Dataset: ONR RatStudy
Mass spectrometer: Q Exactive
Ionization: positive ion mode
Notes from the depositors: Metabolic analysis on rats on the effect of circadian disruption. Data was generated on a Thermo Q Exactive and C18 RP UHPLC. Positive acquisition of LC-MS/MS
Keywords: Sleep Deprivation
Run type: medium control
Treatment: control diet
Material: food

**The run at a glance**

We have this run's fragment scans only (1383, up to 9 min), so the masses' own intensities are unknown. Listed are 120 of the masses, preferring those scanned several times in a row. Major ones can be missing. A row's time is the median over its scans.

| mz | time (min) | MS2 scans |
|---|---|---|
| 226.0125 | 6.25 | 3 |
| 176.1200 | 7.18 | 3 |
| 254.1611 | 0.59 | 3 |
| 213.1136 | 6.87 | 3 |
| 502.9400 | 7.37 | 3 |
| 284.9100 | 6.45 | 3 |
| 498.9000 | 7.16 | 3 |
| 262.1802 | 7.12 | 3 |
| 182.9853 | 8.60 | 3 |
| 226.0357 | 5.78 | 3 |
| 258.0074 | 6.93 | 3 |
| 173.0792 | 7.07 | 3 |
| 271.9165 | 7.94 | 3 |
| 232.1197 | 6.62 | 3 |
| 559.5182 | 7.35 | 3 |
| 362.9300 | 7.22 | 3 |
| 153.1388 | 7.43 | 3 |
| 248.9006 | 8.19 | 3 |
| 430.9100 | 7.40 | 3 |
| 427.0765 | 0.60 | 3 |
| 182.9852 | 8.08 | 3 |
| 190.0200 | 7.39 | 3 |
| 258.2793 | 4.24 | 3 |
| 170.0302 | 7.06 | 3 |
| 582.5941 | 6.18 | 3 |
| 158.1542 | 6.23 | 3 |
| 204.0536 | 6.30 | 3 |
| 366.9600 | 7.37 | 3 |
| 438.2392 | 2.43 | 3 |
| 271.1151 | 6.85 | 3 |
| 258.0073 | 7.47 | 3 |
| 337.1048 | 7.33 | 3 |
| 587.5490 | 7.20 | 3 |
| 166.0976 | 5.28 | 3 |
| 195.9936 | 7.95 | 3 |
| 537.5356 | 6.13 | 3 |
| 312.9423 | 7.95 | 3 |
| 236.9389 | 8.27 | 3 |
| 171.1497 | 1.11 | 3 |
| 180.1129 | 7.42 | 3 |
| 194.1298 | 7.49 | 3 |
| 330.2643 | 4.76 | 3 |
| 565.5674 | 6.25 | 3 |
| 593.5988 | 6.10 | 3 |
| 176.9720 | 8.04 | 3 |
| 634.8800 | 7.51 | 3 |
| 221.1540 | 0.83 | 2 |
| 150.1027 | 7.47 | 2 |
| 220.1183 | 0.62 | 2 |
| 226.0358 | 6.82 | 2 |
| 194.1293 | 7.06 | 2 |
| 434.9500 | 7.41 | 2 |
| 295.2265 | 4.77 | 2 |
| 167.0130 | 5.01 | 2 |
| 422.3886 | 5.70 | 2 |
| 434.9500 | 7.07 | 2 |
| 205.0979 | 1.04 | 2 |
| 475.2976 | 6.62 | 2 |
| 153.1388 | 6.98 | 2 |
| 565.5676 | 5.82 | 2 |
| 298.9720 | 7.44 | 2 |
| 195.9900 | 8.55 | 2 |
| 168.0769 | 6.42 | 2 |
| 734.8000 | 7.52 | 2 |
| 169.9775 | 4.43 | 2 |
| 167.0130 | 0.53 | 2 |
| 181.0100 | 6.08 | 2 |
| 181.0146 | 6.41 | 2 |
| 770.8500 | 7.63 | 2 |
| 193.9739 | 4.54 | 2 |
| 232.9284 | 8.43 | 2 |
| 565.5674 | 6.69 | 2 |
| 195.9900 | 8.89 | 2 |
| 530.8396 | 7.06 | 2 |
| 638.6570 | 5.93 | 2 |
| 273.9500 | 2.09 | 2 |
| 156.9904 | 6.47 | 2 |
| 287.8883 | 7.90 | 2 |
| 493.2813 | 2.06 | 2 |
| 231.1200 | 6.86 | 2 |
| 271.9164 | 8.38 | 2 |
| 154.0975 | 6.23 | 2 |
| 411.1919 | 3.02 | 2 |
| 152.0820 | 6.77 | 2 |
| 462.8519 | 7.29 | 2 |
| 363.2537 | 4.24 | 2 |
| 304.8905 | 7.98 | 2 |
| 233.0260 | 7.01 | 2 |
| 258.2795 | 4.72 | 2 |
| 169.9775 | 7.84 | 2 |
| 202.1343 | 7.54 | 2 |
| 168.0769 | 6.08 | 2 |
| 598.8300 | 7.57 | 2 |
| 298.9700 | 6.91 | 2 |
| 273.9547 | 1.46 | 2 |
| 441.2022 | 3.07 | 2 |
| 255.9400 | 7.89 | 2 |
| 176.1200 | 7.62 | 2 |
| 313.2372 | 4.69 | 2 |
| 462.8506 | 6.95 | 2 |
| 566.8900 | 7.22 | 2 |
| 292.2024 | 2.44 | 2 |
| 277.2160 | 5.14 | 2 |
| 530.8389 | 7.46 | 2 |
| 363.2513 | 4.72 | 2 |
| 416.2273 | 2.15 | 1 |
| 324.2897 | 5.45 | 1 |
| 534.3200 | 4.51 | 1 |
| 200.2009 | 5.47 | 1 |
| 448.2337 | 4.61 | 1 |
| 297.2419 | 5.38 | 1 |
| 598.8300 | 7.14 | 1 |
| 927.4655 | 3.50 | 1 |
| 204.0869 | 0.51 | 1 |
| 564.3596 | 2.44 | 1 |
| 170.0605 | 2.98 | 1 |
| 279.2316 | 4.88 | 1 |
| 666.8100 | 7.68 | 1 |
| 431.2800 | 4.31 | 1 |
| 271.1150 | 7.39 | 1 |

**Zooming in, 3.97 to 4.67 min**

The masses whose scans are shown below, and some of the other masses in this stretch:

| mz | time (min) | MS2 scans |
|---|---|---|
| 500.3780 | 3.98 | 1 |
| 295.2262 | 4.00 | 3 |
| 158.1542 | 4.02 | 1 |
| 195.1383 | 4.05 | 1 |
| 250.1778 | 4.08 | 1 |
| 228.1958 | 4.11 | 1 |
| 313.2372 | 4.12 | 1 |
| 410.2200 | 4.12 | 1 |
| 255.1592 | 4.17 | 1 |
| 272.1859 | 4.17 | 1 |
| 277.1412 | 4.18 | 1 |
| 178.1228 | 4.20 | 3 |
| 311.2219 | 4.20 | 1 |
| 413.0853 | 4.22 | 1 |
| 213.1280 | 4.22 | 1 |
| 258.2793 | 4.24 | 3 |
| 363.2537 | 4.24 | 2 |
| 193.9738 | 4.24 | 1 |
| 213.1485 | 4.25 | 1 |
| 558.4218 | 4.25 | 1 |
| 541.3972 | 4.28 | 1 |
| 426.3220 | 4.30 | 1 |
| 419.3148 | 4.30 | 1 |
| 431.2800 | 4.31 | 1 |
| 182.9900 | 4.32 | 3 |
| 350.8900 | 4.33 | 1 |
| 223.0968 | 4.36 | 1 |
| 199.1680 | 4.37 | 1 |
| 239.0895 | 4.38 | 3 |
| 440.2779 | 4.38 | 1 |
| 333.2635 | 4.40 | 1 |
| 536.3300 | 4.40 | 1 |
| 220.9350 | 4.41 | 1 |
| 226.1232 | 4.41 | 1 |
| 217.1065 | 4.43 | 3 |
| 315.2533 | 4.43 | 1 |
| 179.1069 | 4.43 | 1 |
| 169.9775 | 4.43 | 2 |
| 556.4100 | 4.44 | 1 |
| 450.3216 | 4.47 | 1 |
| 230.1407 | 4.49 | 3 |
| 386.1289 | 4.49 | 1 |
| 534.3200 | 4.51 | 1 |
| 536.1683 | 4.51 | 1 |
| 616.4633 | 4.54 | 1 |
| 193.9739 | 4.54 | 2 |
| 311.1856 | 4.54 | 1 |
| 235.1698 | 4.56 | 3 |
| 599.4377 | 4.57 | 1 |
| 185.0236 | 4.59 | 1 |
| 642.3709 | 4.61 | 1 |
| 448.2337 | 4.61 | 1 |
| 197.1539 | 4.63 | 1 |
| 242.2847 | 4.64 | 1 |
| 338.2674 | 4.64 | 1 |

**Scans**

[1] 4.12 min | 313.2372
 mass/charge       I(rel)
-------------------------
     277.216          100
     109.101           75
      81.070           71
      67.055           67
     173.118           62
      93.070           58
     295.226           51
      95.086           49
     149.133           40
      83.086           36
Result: Assigned ions: 277.216 C18H29O2+, 109.101 C8H13+, 81.070 C6H9+. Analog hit: FA 18:2;O3 | [M+H-H2O]+ | delta +2.0157 | +H2. 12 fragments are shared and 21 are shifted. Ion formula C18H33O4+. The formula is firmer than the structure.

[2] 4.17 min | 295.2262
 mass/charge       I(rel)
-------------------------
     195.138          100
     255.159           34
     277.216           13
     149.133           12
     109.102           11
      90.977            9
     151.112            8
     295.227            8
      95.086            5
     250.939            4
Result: Peaks explained: 277.216 C18H29O2+, 195.138 C12H19O2+, 149.133 C11H17+. Composition C18H31O3+; not identified further.

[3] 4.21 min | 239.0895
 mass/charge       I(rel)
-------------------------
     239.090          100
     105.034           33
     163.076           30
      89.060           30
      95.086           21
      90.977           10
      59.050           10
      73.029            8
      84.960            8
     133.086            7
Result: Composition C10H16NaO5+; not identified further. This ion alone may not settle the call.

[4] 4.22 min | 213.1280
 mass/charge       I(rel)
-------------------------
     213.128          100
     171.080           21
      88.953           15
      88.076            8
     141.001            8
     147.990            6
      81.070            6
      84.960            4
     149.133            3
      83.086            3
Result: Ion formula probably C15H17O+. This ion alone may not settle the call.

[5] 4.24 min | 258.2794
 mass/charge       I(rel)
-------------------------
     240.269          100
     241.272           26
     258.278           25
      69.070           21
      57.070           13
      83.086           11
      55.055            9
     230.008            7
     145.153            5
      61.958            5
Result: Fragment formulas: 240.269 C16H34N+, 83.086 C6H11+, 69.070 C5H9+, 57.070 C4H9+, 55.055 C4H7+. Ion C16H36NO+, likely [M+H]+ of C16H35NO; structure open.
Candidates for C16H35NO [M+H]+, with the chance of each: 1-aminohexadecan-2-ol, CCCCCCCCCCCCCCC(O)CN: 22% | CCCCCCCCCCCCC(O)CCCN (in silico): 3% | none of these: 75%

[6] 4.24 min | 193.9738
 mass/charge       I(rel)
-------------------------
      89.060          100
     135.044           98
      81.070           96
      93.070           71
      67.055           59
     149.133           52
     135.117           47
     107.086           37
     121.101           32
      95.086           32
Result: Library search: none. No confident formula.

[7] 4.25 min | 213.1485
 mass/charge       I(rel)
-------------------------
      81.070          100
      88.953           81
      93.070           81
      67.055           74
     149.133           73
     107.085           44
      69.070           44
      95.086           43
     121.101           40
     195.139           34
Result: Assigned product ions: 149.133 C11H17+, 107.085 C8H11+, 93.070 C7H9+, 81.070 C6H9+, 69.070 C5H9+, 67.055 C5H7+. Composition C12H21O3+; not identified further.
Candidates for C12H22O4 [M+H-H2O]+, with the chance of each: Dodecanedioic acid, O=C(O)CCCCCCCCCCC(=O)O: 13% | none of these: 87%

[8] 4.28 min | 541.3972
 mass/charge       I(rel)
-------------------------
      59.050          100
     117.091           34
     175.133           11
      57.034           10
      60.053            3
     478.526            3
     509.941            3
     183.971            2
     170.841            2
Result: Assigned product ions: 175.133 C9H19O3+, 117.091 C6H13O2+, 59.050 C3H7O+, 57.034 C3H5O+. Putatively PPG (9) (C27H56O10, [M+H]+): CC(O)COC(C)COC(C)COC(C)COC(C)COC(C)COC(C)COC(C)COC(C)CO. (Organic oxygen compounds > Organooxygen compounds)

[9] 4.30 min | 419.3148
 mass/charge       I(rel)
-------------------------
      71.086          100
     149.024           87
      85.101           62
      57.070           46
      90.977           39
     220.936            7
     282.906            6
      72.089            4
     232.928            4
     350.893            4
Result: Fragments: 149.024 C8H5O3+, 85.101 C6H13+, 71.086 C5H11+. Ion C26H43O4+, likely [M+H]+ of C26H42O4; structure open. Likely class: Benzene and substituted derivatives.

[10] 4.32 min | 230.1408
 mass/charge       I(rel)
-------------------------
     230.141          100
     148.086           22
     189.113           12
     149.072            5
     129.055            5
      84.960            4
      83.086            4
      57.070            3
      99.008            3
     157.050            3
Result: Peaks explained: 189.113 C10H13N4+, 148.086 C8H10N3+. Ion formula probably C12H16N5+.

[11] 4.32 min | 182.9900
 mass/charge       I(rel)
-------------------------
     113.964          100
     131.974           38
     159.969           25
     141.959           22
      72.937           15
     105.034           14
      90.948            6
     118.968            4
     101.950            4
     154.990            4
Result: Reads as inorganic or metal-containing ion.

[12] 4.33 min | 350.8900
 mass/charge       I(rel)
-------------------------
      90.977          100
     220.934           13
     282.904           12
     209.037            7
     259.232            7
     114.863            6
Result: Reads as inorganic or metal-containing ion.

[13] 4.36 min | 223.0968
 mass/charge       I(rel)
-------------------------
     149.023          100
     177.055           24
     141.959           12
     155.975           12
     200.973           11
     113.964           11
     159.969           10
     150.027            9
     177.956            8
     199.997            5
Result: Fragment formulas: 177.055 C10H9O3+, 149.023 C8H5O3+. [M+H]+ of C12H14O4; best candidate, uncertain: Diethyl phthalate, CCOC(=O)c1ccccc1C(=O)OCC. Likely class: Benzene and substituted derivatives.
Candidates for C12H14O4 [M+H]+, with the chance of each: Diethyl phthalate, CCOC(=O)c1ccccc1C(=O)OCC: 66% | none of these: 34%

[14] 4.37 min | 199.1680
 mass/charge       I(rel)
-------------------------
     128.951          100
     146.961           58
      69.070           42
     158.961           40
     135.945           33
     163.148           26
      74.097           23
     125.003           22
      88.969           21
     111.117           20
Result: Peaks explained: 163.148 C12H19+, 111.117 C8H15+, 69.070 C5H9+. Ion C12H23O2+, likely [M+H]+ of C12H22O2; structure open. Some main peaks are unassigned, so the spectrum may be mixed.

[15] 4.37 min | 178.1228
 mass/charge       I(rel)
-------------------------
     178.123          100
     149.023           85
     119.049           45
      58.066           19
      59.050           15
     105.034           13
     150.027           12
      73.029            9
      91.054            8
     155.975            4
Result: Peaks explained: 119.049 C8H7O+, 105.034 C7H5O+, 59.050 C3H7O+, 58.066 C3H8N+. Composition C11H16NO+; not identified further.

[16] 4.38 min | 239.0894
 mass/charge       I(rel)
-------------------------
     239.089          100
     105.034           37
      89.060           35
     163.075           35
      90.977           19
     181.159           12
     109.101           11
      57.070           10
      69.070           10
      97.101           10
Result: Composition C10H16NaO5+; not identified further. This ion alone may not settle the call.

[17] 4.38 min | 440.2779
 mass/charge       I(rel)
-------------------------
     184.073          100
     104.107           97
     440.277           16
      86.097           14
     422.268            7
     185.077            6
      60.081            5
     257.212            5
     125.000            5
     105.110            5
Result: Assigned product ions: 422.268 C20H41NO6P+, 184.073 C5H15NO4P+, 104.107 C5H14NO+, 86.097 C5H12N+. [M+H]+ of LPC 12:0, C20H42NO7P (rule-based lipid annotation).

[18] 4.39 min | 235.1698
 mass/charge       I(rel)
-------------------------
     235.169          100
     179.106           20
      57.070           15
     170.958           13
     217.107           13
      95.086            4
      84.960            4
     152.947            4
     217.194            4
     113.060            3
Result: Assigned product ions: 179.106 C11H15O2+, 113.060 C6H9O2+, 95.086 C7H11+, 57.070 C4H9+. [M+H]+ of C15H22O2, probably 3,5-Ditert-butyl-4-hydroxybenzaldehyde, CC(C)(C)c1cc(C=O)cc(C(C)(C)C)c1O.

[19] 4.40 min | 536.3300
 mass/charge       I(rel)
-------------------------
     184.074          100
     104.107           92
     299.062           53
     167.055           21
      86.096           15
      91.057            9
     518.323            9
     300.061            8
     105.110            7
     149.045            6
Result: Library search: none. No confident formula. Small ions: 104.107 C5H14NO+, 86.096 C5H12N+.

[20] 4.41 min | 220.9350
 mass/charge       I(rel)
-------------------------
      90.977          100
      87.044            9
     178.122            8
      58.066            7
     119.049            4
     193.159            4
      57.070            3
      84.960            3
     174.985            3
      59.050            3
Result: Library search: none. No confident formula.

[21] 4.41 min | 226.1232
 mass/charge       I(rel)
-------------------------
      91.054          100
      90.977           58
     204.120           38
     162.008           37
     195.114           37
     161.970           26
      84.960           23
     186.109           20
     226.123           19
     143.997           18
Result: Composition C15H16NO+; not identified further. Some main peaks are unassigned, so the spectrum may be mixed.

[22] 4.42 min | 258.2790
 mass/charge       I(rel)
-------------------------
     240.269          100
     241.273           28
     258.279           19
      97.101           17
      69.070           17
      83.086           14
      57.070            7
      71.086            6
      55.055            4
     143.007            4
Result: Fragment formulas: 240.269 C16H34N+, 97.101 C7H13+, 83.086 C6H11+, 69.070 C5H9+. Ion C16H36NO+, likely [M+H]+ of C16H35NO; structure open.
Candidates for C16H35NO [M+H]+, with the chance of each: 1-aminohexadecan-2-ol, CCCCCCCCCCCCCCC(O)CN: 22% | CCCCCCCCCCCCC(O)CCCN (in silico): 3% | none of these: 75%

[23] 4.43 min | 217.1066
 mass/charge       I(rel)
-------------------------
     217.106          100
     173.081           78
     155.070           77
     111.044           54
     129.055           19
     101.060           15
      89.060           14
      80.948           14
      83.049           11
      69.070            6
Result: Assigned ions: 173.081 C8H13O4+, 155.070 C8H11O3+. Composition C10H17O5+; not identified further.

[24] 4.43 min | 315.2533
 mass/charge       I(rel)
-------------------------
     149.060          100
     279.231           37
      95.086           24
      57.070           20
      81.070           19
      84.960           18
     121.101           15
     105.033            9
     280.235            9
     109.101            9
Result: Peaks explained: 279.231 C18H31O2+, 95.086 C7H11+. Composition C18H35O4+; not identified further.

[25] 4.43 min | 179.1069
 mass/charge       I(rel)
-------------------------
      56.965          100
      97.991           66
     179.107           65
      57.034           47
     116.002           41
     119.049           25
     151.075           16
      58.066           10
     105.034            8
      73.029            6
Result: Composition C11H15O2+; not identified further. A better scan would help confirm this. Some main peaks are unassigned, so the spectrum may be mixed.

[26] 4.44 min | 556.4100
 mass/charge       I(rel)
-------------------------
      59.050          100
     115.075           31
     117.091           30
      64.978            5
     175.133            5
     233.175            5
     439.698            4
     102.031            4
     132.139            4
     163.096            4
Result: Assigned ions: 117.091 C6H13O2+, 115.075 C6H11O2+, 59.050 C3H7O+. Ion C27H58NO10+, likely [M+NH4]+ of C27H54O10; structure open. Likely class: Organooxygen compounds.
Candidates for C27H54O10 [M+NH4]+, with the chance of each: CC(O)COC(C)COC(C)COC(C)COC(C)COC(C)COC(C)COC(C)COCC1CO1 (in silico): 11% | CC(CO)OCC(C)OCC(C)OCC(C)OCC(C)OCC(C)OCC(C)OCC(C)OCC1CO1 (in silico): 3% | none of these: 86%

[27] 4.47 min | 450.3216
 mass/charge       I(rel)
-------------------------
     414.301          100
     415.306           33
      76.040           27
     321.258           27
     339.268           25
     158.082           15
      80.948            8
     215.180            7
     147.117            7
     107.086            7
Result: Fragment formulas: 414.301 C26H40NO3+, 76.040 C2H6NO2+. [M+H]+ of C26H43NO5: Glycoursodeoxycholic acid, CC(CCC(=O)NCC(=O)O)C1CCC2C3C(O)CC4CC(O)CCC4(C)C3CCC12C, or an isomer much like it. Likely class: Steroids and steroid derivatives.

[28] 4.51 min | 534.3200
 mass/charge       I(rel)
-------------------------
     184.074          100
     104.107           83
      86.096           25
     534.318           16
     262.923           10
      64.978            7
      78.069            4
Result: Probably PC 18:2, C26H48NO8P, as [M+H]+.

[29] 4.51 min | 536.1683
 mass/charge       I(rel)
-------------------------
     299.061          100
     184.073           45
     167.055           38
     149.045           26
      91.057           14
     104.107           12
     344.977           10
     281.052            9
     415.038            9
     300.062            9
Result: Reads as siloxane background ion.

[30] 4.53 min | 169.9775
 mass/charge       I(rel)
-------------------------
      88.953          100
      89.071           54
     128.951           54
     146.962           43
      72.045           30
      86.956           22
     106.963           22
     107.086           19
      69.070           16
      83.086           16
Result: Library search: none. No confident formula.

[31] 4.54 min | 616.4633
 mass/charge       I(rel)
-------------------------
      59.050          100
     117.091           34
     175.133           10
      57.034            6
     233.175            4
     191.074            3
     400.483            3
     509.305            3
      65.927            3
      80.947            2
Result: Assigned ions: 117.091 C6H13O2+, 59.050 C3H7O+. [M+NH4]+ of C30H62O11, probably PPG (10), CC(O)COC(C)COC(C)COC(C)COC(C)COC(C)COC(C)COC(C)COC(C)COC(C)CO. Likely class: Organooxygen compounds.
Candidates for C30H62O11 [M+NH4]+, with the chance of each: PPG (10), CC(O)COC(C)COC(C)COC(C)COC(C)COC(C)COC(C)COC(C)COC(C)COC(C)CO: 81% | CC(O)COC(C)COC(C)COC(C)COC(C)COCC(C)OCC(C)OCC(C)OCC(C)OCC(C)O: 6% | none of these: 13%

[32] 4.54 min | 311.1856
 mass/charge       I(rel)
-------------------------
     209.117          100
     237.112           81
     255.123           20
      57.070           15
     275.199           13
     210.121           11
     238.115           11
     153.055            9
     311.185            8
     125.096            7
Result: Fragment formulas: 255.123 C13H19O5+, 237.112 C13H17O4+, 209.117 C12H17O3+, 153.055 C8H9O3+, 125.096 C8H13O+, 57.070 C4H9+. Ion C17H27O5+, likely [M+H]+ of C17H26O5; structure open.

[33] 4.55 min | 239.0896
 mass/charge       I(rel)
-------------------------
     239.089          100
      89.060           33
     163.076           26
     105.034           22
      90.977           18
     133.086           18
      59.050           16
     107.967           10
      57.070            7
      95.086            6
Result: Composition C10H16NaO5+; not identified further. This ion alone may not settle the call.

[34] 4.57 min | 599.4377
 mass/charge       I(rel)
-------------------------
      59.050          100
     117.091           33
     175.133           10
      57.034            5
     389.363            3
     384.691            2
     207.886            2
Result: Comes out with scan 31, and the two masses fit one molecule, C30H62O11, as [M+NH4]+ there and [M+H]+ here. [M+H]+ of C30H62O11, probably PPG (10), CC(O)COC(C)COC(C)COC(C)COC(C)COC(C)COC(C)COC(C)COC(C)COC(C)CO. Likely class: Organooxygen compounds.
Candidates for C30H62O11 [M+H]+, with the chance of each: PPG (10), CC(O)COC(C)COC(C)COC(C)COC(C)COC(C)COC(C)COC(C)COC(C)COC(C)CO: 72% | CC(O)COC(C)COC(C)COC(C)COC(C)COCC(C)OCC(C)OCC(C)OCC(C)OCC(C)O: 5% | none of these: 23%

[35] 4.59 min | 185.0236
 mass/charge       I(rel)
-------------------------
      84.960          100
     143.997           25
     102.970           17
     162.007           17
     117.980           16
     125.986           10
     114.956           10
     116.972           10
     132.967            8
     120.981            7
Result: Likely calcium adduct ion: CaC5H9N2O3+.

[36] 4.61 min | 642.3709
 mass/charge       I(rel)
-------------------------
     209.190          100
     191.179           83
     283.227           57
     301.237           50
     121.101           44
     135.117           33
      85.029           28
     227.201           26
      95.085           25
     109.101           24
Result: Fragment formulas: 301.237 C17H33O4+, 283.227 C17H31O3+, 209.190 C14H25O+, 191.179 C14H23+, 135.117 C10H15+, 121.101 C9H13+. Ion formula probably C29H56NO14+.

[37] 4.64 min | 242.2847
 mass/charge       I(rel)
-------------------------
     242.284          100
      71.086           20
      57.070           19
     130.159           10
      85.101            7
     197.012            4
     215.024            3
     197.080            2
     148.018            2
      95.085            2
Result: Fragment formulas: 130.159 C8H20N+, 85.101 C6H13+, 71.086 C5H11+, 57.070 C4H9+. Composition C16H36N+; not identified further. Likely class: Organonitrogen compounds.

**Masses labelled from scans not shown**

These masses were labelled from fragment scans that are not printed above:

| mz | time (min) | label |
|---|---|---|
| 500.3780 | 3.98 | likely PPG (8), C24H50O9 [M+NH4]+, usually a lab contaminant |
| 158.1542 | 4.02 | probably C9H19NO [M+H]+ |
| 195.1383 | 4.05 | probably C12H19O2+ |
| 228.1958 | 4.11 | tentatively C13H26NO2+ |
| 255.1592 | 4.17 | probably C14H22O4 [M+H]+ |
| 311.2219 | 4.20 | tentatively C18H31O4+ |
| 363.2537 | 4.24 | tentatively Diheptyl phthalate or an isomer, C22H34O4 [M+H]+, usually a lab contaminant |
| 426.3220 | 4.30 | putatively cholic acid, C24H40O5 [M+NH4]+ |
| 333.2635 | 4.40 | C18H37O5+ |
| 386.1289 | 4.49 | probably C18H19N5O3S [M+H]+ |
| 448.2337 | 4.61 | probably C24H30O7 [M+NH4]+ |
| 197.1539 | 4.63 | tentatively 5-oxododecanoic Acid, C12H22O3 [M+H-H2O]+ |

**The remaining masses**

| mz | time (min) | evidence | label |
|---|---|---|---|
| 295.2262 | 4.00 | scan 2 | C18H31O3+ |
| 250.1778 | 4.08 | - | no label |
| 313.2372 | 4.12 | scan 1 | C18H33O4+ |
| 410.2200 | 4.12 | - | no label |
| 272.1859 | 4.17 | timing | probably [M+NH4]+ of the molecule that gives 255.1592 (C14H22O4) |
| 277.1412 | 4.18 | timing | probably [M+Na]+ of the molecule that gives 255.1592 (C14H22O4) |
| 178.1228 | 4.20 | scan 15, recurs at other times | probably C11H16NO+ (perhaps background, or a peak's tail) |
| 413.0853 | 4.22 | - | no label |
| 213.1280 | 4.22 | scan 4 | tentatively C15H17O+ |
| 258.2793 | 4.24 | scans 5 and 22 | probably C16H35NO [M+H]+ |
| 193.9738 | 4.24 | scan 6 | no label |
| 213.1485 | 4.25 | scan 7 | C12H21O3+ |
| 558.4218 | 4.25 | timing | probably [M+NH4]+ of the molecule that gives 541.3972 (putatively PPG (9)), usually a lab contaminant |
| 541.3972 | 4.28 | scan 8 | putatively PPG (9), C27H56O10 [M+H]+, usually a lab contaminant |
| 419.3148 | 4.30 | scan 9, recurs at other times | probably C26H42O4 [M+H]+ (perhaps background, or a peak's tail) |
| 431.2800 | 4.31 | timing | probably [M+Na]+ of the molecule that gives 426.3220 (putatively cholic acid) |
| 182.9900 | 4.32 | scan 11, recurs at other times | probably an inorganic or metal-containing ion (perhaps background, or a peak's tail) |
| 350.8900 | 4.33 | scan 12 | probably an inorganic or metal-containing ion |
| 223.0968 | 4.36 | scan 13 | tentatively Diethyl phthalate, C12H14O4 [M+H]+, usually a lab contaminant |
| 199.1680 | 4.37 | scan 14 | probably C12H22O2 [M+H]+ (the spectrum may be mixed) |
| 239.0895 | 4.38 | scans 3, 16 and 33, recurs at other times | probably C10H16NaO5+ (perhaps background, or a peak's tail) |
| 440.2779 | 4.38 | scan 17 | LPC 12:0, C20H42NO7P [M+H]+ |
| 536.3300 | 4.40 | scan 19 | no label |
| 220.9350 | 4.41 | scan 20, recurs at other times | no label (perhaps background, or a peak's tail) |
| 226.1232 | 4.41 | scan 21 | probably C15H16NO+ (the spectrum may be mixed) |
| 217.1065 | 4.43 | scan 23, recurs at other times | C10H17O5+ (perhaps background, or a peak's tail) |
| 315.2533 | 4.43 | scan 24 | probably C18H35O4+ |
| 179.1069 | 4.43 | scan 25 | probably C11H15O2+ (the spectrum may be mixed) |
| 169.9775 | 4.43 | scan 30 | no label |
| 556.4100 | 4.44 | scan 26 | probably C27H54O10 [M+NH4]+ |
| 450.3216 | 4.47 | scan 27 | Glycoursodeoxycholic acid or an isomer, C26H43NO5 [M+H]+ |
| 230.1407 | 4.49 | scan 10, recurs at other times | tentatively C12H16N5+ (perhaps background, or a peak's tail) |
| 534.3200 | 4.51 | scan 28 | likely PC 18:2, C26H48NO8P [M+H]+ |
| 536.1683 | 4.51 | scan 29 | probably a siloxane background ion |
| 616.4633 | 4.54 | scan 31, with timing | probably [M+NH4]+ of the molecule that gives 599.4377 (likely PPG (10)), usually a lab contaminant |
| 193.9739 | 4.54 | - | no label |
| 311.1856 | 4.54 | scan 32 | probably C17H26O5 [M+H]+ |
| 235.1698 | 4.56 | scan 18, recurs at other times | likely 3,5-Ditert-butyl-4-hydroxybenzaldehyde, C15H22O2 [M+H]+, usually a lab contaminant (perhaps background, or a peak's tail) |
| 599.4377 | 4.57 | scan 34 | likely PPG (10), C30H62O11 [M+H]+, usually a lab contaminant |
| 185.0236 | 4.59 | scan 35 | probably a calcium adduct ion |
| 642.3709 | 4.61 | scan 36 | tentatively C29H56NO14+ |
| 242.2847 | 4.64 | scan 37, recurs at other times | C16H36N+ (perhaps background, or a peak's tail) |
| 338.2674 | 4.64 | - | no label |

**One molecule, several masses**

- At 4.17 min, 3 masses probably come from one molecule, C14H22O4: 255.1592 [M+H]+, 277.1412 [M+Na]+ and 272.1859 [M+NH4]+.
- At 4.28 min, 2 masses probably come from one molecule, putatively PPG (9) (C27H56O10), usually a lab contaminant: 541.3972 [M+H]+ and 558.4218 [M+NH4]+.
- At 4.30 min, 2 masses probably come from one molecule, putatively cholic acid (C24H40O5): 426.3220 [M+NH4]+ and 431.2800 [M+Na]+.
- At 4.57 min, 2 masses probably come from one molecule, likely PPG (10) (C30H62O11), usually a lab contaminant: 599.4377 [M+H]+ and 616.4633 [M+NH4]+.